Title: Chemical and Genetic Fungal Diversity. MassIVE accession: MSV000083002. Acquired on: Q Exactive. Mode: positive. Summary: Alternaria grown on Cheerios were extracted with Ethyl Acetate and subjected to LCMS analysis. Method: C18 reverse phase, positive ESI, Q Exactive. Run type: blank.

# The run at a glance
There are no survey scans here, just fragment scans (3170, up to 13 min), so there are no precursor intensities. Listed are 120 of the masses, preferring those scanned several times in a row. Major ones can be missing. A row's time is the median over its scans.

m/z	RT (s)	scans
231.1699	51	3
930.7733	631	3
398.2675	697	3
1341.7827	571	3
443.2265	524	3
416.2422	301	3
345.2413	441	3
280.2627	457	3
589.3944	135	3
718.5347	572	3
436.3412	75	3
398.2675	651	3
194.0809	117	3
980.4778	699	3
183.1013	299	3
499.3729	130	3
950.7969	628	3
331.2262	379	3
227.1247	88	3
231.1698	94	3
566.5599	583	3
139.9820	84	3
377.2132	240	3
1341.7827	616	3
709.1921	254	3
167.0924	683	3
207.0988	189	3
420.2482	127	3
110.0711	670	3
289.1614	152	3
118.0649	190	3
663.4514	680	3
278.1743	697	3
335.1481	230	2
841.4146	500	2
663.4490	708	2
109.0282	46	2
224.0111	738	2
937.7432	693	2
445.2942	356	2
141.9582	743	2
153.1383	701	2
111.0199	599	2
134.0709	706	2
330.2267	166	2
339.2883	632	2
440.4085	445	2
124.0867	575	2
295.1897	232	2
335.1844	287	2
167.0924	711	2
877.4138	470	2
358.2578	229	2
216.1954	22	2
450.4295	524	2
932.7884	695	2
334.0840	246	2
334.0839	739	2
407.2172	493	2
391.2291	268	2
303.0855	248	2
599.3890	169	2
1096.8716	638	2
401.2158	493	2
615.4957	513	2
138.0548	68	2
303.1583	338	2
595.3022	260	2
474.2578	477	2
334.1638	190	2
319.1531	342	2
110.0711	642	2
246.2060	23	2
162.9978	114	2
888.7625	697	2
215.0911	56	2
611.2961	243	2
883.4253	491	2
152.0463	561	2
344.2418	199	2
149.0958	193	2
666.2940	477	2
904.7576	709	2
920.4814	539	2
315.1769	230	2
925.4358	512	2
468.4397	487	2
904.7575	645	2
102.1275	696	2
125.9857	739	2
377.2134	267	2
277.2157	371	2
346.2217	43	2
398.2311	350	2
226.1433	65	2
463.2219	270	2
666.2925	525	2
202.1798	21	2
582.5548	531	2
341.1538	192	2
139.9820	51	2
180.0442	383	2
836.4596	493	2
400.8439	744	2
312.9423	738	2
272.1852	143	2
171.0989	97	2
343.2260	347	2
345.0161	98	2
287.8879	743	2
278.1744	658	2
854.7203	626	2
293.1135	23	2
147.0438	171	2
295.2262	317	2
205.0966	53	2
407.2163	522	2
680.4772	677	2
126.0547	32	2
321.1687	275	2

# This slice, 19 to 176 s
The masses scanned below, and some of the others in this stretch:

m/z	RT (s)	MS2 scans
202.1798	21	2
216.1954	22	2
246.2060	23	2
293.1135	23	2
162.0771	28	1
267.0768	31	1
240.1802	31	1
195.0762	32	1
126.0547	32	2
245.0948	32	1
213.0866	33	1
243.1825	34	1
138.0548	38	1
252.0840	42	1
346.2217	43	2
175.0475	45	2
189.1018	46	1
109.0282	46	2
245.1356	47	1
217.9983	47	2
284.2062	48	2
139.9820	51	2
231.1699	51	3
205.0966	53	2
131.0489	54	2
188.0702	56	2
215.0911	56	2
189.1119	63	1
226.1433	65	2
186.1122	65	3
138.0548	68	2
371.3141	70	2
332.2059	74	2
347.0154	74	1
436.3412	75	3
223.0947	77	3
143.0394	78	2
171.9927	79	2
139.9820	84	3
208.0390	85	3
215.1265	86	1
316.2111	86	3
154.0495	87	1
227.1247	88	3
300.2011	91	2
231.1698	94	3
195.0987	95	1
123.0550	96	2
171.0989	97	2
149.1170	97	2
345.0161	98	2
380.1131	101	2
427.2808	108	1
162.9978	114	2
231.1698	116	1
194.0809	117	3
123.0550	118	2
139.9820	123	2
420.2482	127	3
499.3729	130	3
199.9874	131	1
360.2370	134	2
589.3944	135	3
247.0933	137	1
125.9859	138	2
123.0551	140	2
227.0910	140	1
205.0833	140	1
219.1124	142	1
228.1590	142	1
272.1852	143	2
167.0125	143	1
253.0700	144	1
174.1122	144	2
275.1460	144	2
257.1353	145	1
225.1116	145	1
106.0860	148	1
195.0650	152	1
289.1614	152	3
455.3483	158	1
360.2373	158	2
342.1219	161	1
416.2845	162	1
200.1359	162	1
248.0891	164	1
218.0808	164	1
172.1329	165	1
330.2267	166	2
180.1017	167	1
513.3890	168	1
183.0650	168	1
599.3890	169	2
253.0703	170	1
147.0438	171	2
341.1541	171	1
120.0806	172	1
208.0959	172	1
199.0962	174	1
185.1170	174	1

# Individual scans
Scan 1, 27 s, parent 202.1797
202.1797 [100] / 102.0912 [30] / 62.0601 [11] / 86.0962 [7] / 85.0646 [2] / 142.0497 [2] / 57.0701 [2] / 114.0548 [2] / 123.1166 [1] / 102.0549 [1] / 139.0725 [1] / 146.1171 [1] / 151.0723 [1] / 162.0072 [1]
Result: Formula C11H23NO2, ion [M+H]+. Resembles 4-Hydroxy-1-(2-hydroxyethyl)-2,2,6,6-tetramethylpiperidine (CC1(C)CC(O)CC(C)(C)N1CCO) but not peak for peak; possibly an isomer.
Assigned peaks:
  57.0701 C4H9+
  62.0601 C2H8NO+
  85.0646 C5H9O+
  102.0912 C5H12NO+
  123.1166 C9H15+
  146.1171 C7H16NO2+
  202.1797 C11H24NO2+ precursor

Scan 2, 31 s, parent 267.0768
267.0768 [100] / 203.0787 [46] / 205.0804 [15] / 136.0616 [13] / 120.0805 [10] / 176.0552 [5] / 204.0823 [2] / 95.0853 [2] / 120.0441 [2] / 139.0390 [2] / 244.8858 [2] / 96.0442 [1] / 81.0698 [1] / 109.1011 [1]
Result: Ion C10H16N2NaO3S+, likely [M+Na]+ of C10H16N2O3S; structure open. Another ion of the same compound would help confirm this. Confidence 0.92.
Assigned peaks:
  95.0853 C7H11+
  120.0805 C8H10N+
  176.0552 C7H9N2NaO2+•
  203.0787 C9H12N2NaO2+
  267.0768 C10H16N2NaO3S+ precursor

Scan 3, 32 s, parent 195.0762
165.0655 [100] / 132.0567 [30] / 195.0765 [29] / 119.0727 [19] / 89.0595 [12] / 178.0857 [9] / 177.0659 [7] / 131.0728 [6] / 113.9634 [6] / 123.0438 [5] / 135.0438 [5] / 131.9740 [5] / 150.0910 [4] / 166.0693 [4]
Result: Ion formula C9H11N2O3+; adduct and structure open. Confidence 0.99.
Assigned peaks:
  119.0727 C8H9N+•
  123.0438 C7H7O2+
  135.0438 C8H7O2+
  165.0655 C8H9N2O2+
  177.0659 C9H9N2O2+
  195.0765 C9H11N2O3+ precursor

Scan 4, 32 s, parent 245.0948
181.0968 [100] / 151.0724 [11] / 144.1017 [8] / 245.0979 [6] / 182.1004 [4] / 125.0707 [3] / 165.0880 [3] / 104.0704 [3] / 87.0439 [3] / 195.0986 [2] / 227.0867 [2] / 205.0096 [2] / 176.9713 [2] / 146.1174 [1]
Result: Elutes with scan 2, and the two masses fit one molecule, C10H16N2O3S, as [M+Na]+ there and [M+H]+ here. So this ion is probably C10H17N2O3S+.
Structure candidates for C10H16N2O3S [M+H]+, most likely first:
  34% Cyclo(L-Pro-OMet), C[S+]([O-])CCC1NC(=O)C2CCCN2C1=O
  66% something else
Assigned peaks:
  144.1017 C7H14NO2+
  181.0968 C9H13N2O2+

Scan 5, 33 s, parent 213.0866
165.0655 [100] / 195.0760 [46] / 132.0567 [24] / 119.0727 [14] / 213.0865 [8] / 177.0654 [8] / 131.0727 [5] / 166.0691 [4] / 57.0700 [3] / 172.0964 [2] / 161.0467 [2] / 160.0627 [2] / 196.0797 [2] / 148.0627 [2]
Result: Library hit: NC(CO)C(O)c1ccc([N+](=O)[O-])cc1; C9H12N2O4; [M+H]+.
Assigned peaks:
  119.0727 C8H9N+•
  165.0655 C8H9N2O2+
  177.0654 C9H9N2O2+
  195.0760 C9H11N2O3+
  213.0865 C9H13N2O4+ precursor

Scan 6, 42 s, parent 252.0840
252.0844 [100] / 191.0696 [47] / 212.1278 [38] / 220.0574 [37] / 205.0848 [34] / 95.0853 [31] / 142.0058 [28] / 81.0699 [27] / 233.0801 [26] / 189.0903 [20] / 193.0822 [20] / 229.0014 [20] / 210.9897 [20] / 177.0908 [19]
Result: Ion formula C10H15NNaO5+; adduct and structure open. Another ion of the same compound would help confirm this.

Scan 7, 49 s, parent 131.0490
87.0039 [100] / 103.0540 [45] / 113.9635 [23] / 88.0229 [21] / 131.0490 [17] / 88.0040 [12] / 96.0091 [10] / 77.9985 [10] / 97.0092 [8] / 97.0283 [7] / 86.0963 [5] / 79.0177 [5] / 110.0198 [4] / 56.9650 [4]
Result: Ion formula C9H7O+; adduct and structure open. This scan alone may not settle the call. Much of the strong signal is not assigned to this ion.

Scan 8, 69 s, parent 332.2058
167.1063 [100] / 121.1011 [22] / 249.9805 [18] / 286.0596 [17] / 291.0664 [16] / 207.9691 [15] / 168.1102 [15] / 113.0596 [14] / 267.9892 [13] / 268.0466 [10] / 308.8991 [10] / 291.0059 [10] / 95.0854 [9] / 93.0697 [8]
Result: Ion C16H30NO6+, likely [M+NH4]+ of C16H26O6; structure open. Confidence 0.96.
Assigned peaks:
  93.0697 C7H9+
  95.0854 C7H11+
  113.0596 C6H9O2+
  121.1011 C9H13+
  167.1063 C10H15O2+

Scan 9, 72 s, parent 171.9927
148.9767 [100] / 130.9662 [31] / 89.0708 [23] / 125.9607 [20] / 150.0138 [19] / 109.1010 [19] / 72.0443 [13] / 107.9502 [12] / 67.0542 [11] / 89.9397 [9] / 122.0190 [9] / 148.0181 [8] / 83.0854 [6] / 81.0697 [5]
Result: Likely inorganic or metal-containing ion. Confidence 0.80.

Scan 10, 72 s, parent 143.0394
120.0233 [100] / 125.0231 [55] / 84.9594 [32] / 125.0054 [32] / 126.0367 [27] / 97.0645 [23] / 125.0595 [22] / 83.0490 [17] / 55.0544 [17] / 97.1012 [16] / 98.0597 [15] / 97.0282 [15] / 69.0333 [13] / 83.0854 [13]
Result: Low-mass fragments fit 98.0597 C5H8NO+, 97.0645 C6H9O+, 83.0490 C5H7O+, 69.0333 C4H5O+. No confident formula. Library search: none.

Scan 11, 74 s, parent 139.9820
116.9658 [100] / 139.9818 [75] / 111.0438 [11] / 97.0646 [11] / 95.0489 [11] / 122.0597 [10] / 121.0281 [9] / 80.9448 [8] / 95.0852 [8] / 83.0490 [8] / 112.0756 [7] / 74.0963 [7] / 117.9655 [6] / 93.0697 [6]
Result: No confident formula. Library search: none.

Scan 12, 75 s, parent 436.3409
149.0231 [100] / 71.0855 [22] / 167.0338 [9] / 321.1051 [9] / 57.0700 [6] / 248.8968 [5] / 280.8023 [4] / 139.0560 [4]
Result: Ion C26H46NO4+, likely [M+NH4]+ of C26H42O4; structure open. Confidence 0.92. Likely class: Benzene and substituted derivatives.
Structure candidates for C26H42O4 [M+NH4]+, most likely first:
  11% Dinonyl phthalate, CCCCCCCCCOC(=O)c1ccccc1C(=O)OCCCCCCCCC
  5% Octyl decyl phthalate, CCCCCCCCCCOC(=O)c1ccccc1C(=O)OCCCCCCCC
  4% 1-O-heptyl 2-O-undecyl benzene-1,2-dicarboxylate, CCCCCCCCCCCOC(=O)c1ccccc1C(=O)OCCCCCCC
  3% bis(2-ethylheptyl) benzene-1,2-dicarboxylate, CCCCCC(CC)COC(=O)c1ccccc1C(=O)OCC(CC)CCCCC
  77% something else
Assigned peaks:
  57.0700 C4H9+
  71.0855 C5H11+
  149.0231 C8H5O3+
  167.0338 C8H7O4+

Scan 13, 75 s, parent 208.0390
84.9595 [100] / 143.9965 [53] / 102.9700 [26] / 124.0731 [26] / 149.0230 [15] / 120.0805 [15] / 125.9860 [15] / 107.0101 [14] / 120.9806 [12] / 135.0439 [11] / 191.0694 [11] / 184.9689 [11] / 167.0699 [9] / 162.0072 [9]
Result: Likely inorganic or metal-containing ion. This scan alone may not settle the call. Confidence 0.78.

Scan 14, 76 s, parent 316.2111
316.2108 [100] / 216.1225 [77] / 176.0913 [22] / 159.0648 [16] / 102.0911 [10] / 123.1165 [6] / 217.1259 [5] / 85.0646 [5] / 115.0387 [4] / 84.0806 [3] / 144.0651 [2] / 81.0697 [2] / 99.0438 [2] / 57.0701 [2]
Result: [M+H]+ of C16H29NO5; best candidate, uncertain: COC(=O)CCC(=O)OCCN1C(C)(C)CC(O)CC1(C)C. Confidence 0.66.
Structure candidates for C16H29NO5 [M+H]+, most likely first:
  66% COC(=O)CCC(=O)OCCN1C(C)(C)CC(O)CC1(C)C
  6% C=C(CC(=O)OC)OOCCN1C(C)(C)CC(O)CC1(C)C
  3% COC(=O)CCC(=O)OCCN1C(C)(C)CCC(O)C1(C)C
  25% something else
Assigned peaks:
  84.0806 C5H10N+
  85.0646 C5H9O+
  102.0911 C5H12NO+
  115.0387 C5H7O3+
  123.1165 C9H15+
  159.0648 C7H11O4+
  176.0913 C7H14NO4+
  216.1225 C10H18NO4+
  316.2108 C16H30NO5+ precursor

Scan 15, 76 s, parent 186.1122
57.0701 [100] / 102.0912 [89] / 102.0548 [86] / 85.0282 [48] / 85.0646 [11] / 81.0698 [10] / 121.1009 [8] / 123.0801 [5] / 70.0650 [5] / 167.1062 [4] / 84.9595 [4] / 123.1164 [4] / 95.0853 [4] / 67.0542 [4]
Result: Ion C9H16NO3+, likely [M+H]+ of C9H15NO3; structure open. Confidence 0.82.
Structure candidates for C9H15NO3 [M+H]+, most likely first:
  7% CC(=O)CC(=O)NC(=O)CC(C)C (in silico)
  6% 2-methyl-N-(3-oxobutanoyl)butanamide, CCC(C)C(=O)NC(=O)CC(C)=O
  4% N-(3-oxobutanoyl)pentanamide, CCCCC(=O)NC(=O)CC(C)=O
  83% something else
Assigned peaks:
  57.0701 C4H9+
  70.0650 C4H8N+
  81.0698 C6H9+
  85.0282 C4H5O2+
  85.0646 C5H9O+
  102.0548 C4H8NO2+
  102.0912 C5H12NO+
  123.0801 C8H11O+

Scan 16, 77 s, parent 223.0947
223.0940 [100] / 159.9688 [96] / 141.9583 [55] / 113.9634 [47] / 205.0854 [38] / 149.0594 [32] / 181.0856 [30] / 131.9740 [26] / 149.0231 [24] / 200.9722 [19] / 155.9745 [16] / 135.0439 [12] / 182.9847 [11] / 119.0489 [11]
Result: Precursor loses H2O to 205.0854. No confident formula. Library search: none.

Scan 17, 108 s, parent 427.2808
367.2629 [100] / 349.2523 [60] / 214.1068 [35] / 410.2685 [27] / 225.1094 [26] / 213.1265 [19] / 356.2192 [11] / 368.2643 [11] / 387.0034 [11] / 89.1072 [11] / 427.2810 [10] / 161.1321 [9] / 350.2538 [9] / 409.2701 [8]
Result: Low-mass fragments fit 161.1321 C12H17+, 89.1072 C4H13N2+. No confident formula. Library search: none.

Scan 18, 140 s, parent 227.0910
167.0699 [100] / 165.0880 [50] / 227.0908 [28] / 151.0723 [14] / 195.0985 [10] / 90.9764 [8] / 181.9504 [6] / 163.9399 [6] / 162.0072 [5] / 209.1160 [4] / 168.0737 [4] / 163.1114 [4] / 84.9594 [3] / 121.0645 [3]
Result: Ion formula probably C11H15O5+. Confidence 0.56.
Assigned peaks:
  167.0699 C9H11O3+
  227.0908 C11H15O5+ precursor

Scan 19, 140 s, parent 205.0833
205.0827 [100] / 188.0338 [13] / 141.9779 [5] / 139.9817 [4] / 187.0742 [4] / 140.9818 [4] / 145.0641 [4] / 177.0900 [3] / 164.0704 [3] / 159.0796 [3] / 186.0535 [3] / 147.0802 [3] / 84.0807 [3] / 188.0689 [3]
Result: Low-mass fragments fit 84.0807 C5H10N+. Possible markers: 84.0807 (lysine or pipecolate immonium). No confident formula. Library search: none.

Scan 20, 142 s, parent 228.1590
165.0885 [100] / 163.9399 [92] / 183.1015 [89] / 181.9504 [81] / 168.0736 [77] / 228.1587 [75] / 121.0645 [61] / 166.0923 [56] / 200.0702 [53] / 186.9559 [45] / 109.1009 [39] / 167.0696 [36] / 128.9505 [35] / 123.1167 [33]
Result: Ion formula probably C12H22NO3+. Much of the strong signal is not assigned to this ion.

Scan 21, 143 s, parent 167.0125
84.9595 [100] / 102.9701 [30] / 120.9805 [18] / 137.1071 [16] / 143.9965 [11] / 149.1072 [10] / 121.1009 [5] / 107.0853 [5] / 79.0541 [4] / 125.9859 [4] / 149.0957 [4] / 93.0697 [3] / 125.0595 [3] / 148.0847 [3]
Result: Likely inorganic or metal-containing ion. Confidence 0.80.

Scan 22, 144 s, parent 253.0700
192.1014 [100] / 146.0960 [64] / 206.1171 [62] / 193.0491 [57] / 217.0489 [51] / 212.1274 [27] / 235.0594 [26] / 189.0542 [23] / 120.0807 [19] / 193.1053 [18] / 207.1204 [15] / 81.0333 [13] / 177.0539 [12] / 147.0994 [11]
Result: Precursor loses H2O to 235.0594, 2 H2O to 217.0489, C2H4O2 to 193.0491, CH2O2 + H2O to 189.0542. Low-mass fragments fit 81.0333 C5H5O+. No confident formula. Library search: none.

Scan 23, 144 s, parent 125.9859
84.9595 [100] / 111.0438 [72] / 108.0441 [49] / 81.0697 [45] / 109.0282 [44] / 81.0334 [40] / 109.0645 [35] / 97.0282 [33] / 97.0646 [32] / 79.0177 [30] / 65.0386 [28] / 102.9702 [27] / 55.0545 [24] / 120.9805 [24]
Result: Low-mass fragments fit 79.0177 C5H3O+. No confident formula. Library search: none.

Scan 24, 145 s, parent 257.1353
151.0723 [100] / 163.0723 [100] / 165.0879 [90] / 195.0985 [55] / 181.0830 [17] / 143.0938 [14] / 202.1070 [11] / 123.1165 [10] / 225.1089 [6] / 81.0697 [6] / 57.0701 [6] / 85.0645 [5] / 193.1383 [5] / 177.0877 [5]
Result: Low-mass fragments fit 81.0697 C6H9+, 57.0701 C4H9+. Ranked ion formulas (unconfirmed): C11H22NaO5+, score 0.10. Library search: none.

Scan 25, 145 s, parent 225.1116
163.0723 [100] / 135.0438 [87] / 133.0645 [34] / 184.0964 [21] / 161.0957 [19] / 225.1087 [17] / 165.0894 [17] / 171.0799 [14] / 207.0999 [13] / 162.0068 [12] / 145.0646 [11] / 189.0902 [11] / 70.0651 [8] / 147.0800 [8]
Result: Ion C12H17O4+, likely [M+H]+ of C12H16O4; structure open. Confidence 0.96.
Structure candidates for C12H16O4 [M+H]+, most likely first:
  6% 1-(1,3-Dihydro-4-hydroxy-1-isobenzofuran, CC(O)C(O)CC1OCc2c(O)cccc21
  5% Vaccinol L, CC(O)C(O)CCc1cccc(O)c1C=O
  89% something else
Assigned peaks:
  133.0645 C9H9O+
  135.0438 C8H7O2+
  145.0646 C10H9O+
  147.0800 C10H11O+
  161.0957 C11H13O+
  171.0799 C12H11O+
  189.0902 C12H13O2+

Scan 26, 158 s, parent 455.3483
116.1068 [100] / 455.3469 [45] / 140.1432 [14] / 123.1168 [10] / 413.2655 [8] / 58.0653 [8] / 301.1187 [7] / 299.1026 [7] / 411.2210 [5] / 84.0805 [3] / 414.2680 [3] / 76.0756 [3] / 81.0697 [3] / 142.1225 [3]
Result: Ion C25H47N2O5+, likely [M+H]+ of C25H46N2O5; structure open. Confidence 0.98.
Assigned peaks:
  58.0653 C3H8N+
  116.1068 C6H14NO+
  123.1168 C9H15+
  140.1432 C9H18N+
  455.3469 C25H47N2O5+ precursor

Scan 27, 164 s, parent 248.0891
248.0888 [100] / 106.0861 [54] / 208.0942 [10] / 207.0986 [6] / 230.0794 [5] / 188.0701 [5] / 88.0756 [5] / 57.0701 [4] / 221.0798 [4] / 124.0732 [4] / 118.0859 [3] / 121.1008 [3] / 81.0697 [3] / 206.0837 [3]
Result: Ion C11H15NNaO4+, likely [M+Na]+ of C11H15NO4; structure open. Confidence 0.90.
Assigned peaks:
  57.0701 C4H9+
  81.0697 C6H9+
  88.0756 C4H10NO+
  106.0861 C4H12NO2+
  118.0859 C5H12NO2+
  121.1008 C9H13+
  124.0732 C5H11NNaO+
  188.0701 C11H10NO2+
  248.0888 C11H15NNaO4+ precursor

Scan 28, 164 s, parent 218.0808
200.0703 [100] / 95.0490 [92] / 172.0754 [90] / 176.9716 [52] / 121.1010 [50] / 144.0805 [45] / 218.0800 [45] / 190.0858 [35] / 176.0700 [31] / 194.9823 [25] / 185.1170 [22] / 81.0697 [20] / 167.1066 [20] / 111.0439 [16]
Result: Ion formula C12H12NO3+; adduct and structure open. Confidence 0.99.
Assigned peaks:
  81.0697 C6H9+
  95.0490 C6H7O+
  111.0439 C6H7O2+
  144.0805 C10H10N+
  172.0754 C11H10NO+
  176.0700 C10H10NO2+
  190.0858 C11H12NO2+
  200.0703 C12H10NO2+
  218.0800 C12H12NO3+ precursor

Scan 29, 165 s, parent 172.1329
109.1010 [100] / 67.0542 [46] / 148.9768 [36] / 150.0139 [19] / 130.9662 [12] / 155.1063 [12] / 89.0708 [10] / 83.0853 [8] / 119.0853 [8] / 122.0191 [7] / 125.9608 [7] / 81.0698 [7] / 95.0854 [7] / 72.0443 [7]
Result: Ion C9H18NO2+, likely [M+NH4]+ of C9H14O2; structure open. Confidence 0.93.
Assigned peaks:
  67.0542 C5H7+
  81.0698 C6H9+
  83.0853 C6H11+
  95.0854 C7H11+
  109.1010 C8H13+
  119.0853 C9H11+
  155.1063 C9H15O2+

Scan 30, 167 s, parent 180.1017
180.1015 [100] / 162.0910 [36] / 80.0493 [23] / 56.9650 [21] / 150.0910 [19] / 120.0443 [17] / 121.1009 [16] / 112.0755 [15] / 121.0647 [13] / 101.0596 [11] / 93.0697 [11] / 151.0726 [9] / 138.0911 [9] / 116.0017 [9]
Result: Ion formula C10H14NO2+; adduct and structure open. Confidence 0.99.
Assigned peaks:
  80.0493 C5H6N+
  93.0697 C7H9+
  101.0596 C5H9O2+
  112.0755 C6H10NO+
  120.0443 C7H6NO+
  121.0647 C8H9O+
  121.1009 C9H13+
  138.0911 C8H12NO+
  150.0910 C9H12NO+
  162.0910 C10H12NO+
  180.1015 C10H14NO2+ precursor

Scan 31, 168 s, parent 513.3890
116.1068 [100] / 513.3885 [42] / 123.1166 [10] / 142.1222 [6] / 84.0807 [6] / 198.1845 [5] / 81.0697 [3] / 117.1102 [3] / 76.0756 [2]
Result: Ion formula C28H53N2O6+; adduct and structure open. Confidence 0.99.
Assigned peaks:
  84.0807 C5H10N+
  116.1068 C6H14NO+
  123.1166 C9H15+
  142.1222 C8H16NO+
  198.1845 C12H24NO+
  513.3885 C28H53N2O6+ precursor

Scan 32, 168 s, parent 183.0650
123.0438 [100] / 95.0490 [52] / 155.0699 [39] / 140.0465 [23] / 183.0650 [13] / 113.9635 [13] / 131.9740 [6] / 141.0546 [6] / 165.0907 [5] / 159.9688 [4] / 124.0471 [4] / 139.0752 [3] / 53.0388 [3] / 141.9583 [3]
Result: Putatively Syringaldehyde (C9H10O4, [M+H]+): COc1cc(C=O)cc(OC)c1O.
Assigned peaks:
  53.0388 C4H5+
  95.0490 C6H7O+
  123.0438 C7H7O2+
  140.0465 C7H8O3+•
  155.0699 C8H11O3+
  183.0650 C9H11O4+ precursor

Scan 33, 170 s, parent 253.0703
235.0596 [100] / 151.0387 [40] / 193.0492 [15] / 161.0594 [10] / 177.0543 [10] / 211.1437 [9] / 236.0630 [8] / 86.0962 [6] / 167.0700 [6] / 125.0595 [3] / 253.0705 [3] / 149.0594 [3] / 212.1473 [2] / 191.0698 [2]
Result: Ion C12H13O6+, likely [M+H]+ of C12H12O6; structure open. Confidence 0.98.
Structure candidates for C12H12O6 [M+H]+, most likely first:
  10% Cc1cc(O)cc2c1C(=O)CC(O)(CC(=O)O)O2 (in silico)
  6% 5-(2,4-dihydroxy-6-methylphenyl)-3,5-dioxopentanoic acid, Cc1cc(O)cc(O)c1C(=O)CC(=O)CC(=O)O
  6% CC1(O)CC(=O)c2c(CC(=O)O)cc(O)cc2O1 (in silico)
  78% something else
Assigned peaks:
  151.0387 C8H7O3+
  161.0594 C10H9O2+
  167.0700 C9H11O3+
  177.0543 C10H9O3+
  193.0492 C10H9O4+
  235.0596 C12H11O5+
  253.0705 C12H13O6+ precursor

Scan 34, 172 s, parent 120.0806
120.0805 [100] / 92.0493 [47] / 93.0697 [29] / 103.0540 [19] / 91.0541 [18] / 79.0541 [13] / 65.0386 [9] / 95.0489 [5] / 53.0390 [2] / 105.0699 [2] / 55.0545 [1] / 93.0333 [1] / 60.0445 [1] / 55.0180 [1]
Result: Ion formula C8H10N+; adduct and structure open. Possibly formed in the source. Confidence 1.00.
Assigned peaks:
  53.0390 C4H5+
  65.0386 C5H5+
  79.0541 C6H7+
  91.0541 C7H7+
  92.0493 C6H6N+
  93.0697 C7H9+
  103.0540 C8H7+
  120.0805 C8H10N+ precursor

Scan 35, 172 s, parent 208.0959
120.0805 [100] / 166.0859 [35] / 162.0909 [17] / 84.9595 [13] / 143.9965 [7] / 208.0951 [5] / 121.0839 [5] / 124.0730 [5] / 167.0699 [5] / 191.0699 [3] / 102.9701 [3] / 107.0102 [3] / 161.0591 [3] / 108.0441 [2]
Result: Level 3: C11H13NO3 | [M+H]+ | N-acetylphenylalanine or isomer | CC(O)=NC(Cc1ccccc1)C(=O)O.
Assigned peaks:
  120.0805 C8H10N+
  162.0909 C10H12NO+
  166.0859 C9H12NO2+
  208.0951 C11H14NO3+ precursor

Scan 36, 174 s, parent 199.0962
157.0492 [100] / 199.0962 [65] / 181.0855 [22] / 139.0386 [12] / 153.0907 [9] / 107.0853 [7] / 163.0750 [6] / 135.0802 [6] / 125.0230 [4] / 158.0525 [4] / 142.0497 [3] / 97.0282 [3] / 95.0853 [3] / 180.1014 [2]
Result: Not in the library, but it fragments like Frequentin (CCCC=CC=CC1CC(O)C(O)C(=O)C1C=O) offset by -54.0470 = -C4H6. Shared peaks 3, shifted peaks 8. Ion C10H15O4+, neutral C10H14O4. The scaffold is a hypothesis.
Assigned peaks:
  97.0282 C5H5O2+
  107.0853 C8H11+
  135.0802 C9H11O+
  139.0386 C7H7O3+
  153.0907 C9H13O2+
  157.0492 C7H9O4+
  163.0750 C10H11O2+
  181.0855 C10H13O3+
  199.0962 C10H15O4+ precursor

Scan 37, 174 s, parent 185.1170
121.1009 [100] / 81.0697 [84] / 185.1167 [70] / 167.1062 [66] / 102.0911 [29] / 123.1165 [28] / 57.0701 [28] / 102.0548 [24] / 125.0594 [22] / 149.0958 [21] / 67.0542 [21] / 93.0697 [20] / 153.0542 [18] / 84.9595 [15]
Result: Ion C10H17O3+, likely [M+H]+ of C10H16O3; structure open. Confidence 0.92.
Assigned peaks:
  57.0701 C4H9+
  67.0542 C5H7+
  81.0697 C6H9+
  93.0697 C7H9+
  121.1009 C9H13+
  123.1165 C9H15+
  125.0594 C7H9O2+
  149.0958 C10H13O+
  167.1062 C10H15O2+
  185.1167 C10H17O3+ precursor

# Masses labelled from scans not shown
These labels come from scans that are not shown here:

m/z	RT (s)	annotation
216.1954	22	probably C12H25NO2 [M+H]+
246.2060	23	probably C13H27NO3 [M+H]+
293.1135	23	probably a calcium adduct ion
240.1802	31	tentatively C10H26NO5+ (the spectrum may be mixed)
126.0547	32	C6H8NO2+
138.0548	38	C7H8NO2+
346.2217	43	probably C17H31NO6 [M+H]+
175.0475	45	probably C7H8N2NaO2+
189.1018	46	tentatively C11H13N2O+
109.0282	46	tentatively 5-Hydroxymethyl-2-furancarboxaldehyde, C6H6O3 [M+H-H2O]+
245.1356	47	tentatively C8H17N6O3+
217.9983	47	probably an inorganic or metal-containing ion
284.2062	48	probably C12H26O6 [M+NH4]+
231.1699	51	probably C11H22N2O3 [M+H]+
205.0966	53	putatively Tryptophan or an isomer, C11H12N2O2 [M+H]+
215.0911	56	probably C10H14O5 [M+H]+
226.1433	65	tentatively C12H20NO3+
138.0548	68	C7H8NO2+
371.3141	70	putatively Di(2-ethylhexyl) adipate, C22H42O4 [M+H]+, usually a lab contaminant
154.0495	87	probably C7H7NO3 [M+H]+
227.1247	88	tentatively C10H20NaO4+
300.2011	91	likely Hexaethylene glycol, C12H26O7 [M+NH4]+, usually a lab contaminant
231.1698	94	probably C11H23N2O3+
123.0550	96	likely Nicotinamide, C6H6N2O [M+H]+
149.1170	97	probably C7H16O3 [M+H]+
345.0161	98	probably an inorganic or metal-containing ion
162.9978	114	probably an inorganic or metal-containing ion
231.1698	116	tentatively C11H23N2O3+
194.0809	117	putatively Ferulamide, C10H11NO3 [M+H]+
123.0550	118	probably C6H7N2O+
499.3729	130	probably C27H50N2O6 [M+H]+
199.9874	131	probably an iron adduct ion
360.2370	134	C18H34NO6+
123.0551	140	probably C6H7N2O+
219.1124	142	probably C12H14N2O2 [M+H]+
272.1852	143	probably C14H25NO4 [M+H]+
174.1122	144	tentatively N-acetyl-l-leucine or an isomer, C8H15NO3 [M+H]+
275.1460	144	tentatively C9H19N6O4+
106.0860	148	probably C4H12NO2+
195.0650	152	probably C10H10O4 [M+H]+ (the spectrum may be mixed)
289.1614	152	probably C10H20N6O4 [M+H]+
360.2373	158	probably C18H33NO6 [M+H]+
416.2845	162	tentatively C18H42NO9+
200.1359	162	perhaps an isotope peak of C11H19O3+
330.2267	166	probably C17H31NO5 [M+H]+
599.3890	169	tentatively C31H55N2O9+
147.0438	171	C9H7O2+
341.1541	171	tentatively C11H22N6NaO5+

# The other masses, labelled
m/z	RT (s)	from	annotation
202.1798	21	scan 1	tentatively 4-Hydroxy-1-(2-hydroxyethyl)-2,2,6,6-tetramethylpiperidine or an isomer, C11H23NO2 [M+H]+, usually a lab contaminant
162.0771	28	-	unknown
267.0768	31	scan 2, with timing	probably [M+Na]+ of the molecule that gives 245.0948 (C10H16N2O3S)
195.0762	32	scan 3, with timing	probably [M+H-H2O]+ of the molecule that gives 213.0866 (putatively NC(CO)C(O)c1ccc([N+](=O)[O-])cc1)
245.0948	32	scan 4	probably C10H16N2O3S [M+H]+
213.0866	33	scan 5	putatively NC(CO)C(O)c1ccc([N+](=O)[O-])cc1, C9H12N2O4 [M+H]+
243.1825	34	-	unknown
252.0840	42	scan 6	probably C10H15NNaO5+
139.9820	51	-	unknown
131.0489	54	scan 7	probably C9H7O+ (the spectrum may be mixed)
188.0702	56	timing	probably [M+H-NH3]+ of the molecule that gives 205.0966 (putatively Tryptophan or an isomer)
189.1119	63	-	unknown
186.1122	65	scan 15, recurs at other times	probably C9H15NO3 [M+H]+ (perhaps background, or a peak's tail)
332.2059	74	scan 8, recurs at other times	probably C16H26O6 [M+NH4]+ (perhaps background, or a peak's tail)
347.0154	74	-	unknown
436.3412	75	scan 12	probably C26H42O4 [M+NH4]+
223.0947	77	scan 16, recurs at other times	unknown (perhaps background, or a peak's tail)
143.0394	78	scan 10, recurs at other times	unknown (perhaps background, or a peak's tail)
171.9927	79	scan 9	probably an inorganic or metal-containing ion
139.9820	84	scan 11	unknown
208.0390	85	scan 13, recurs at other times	probably an inorganic or metal-containing ion (perhaps background, or a peak's tail)
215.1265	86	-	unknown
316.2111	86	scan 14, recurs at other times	tentatively COC(=O)CCC(=O)OCCN1C(C)(C)CC(O)CC1(C)C, C16H29NO5 [M+H]+, usually a lab contaminant (perhaps background, or a peak's tail)
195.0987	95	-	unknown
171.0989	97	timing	probably [M+Na]+ of the molecule that gives 149.1170 (C7H16O3)
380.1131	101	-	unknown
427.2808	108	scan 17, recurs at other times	unknown (perhaps background, or a peak's tail)
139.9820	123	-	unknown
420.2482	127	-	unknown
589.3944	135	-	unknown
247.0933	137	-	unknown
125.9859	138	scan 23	unknown
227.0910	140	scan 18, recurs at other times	tentatively C11H15O5+ (perhaps background, or a peak's tail)
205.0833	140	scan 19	unknown
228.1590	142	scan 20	tentatively C12H22NO3+ (the spectrum may be mixed)
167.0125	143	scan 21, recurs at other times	probably an inorganic or metal-containing ion (perhaps background, or a peak's tail)
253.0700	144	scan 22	unknown
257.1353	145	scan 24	unknown
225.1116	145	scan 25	probably C12H16O4 [M+H]+
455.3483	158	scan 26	probably C25H46N2O5 [M+H]+
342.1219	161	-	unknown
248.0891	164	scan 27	probably C11H15NO4 [M+Na]+
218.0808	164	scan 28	C12H12NO3+
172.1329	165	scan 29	probably C9H14O2 [M+NH4]+
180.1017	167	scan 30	C10H14NO2+
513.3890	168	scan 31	C28H53N2O6+
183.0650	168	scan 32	putatively Syringaldehyde, C9H10O4 [M+H]+
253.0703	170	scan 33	probably C12H12O6 [M+H]+
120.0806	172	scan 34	C8H10N+
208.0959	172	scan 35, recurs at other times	tentatively N-acetylphenylalanine or an isomer, C11H13NO3 [M+H]+ (perhaps background, or a peak's tail)
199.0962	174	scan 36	C10H15O4+
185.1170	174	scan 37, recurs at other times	probably C10H16O3 [M+H]+ (perhaps background, or a peak's tail)

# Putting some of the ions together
- At 32 s, 2 masses probably come from one molecule, C10H16N2O3S: 245.0948 [M+H]+ and 267.0768 [M+Na]+.
- At 33 s, 2 masses probably come from one molecule, putatively NC(CO)C(O)c1ccc([N+](=O)[O-])cc1 (C9H12N2O4): 213.0866 [M+H]+ and 195.0762 [M+H-H2O]+.
- At 53 s, 2 masses probably come from one molecule, putatively Tryptophan or an isomer (C11H12N2O2): 205.0966 [M+H]+ and 188.0702 [M+H-NH3]+.
- At 97 s, 2 masses probably come from one molecule, C7H16O3: 149.1170 [M+H]+ and 171.0989 [M+Na]+.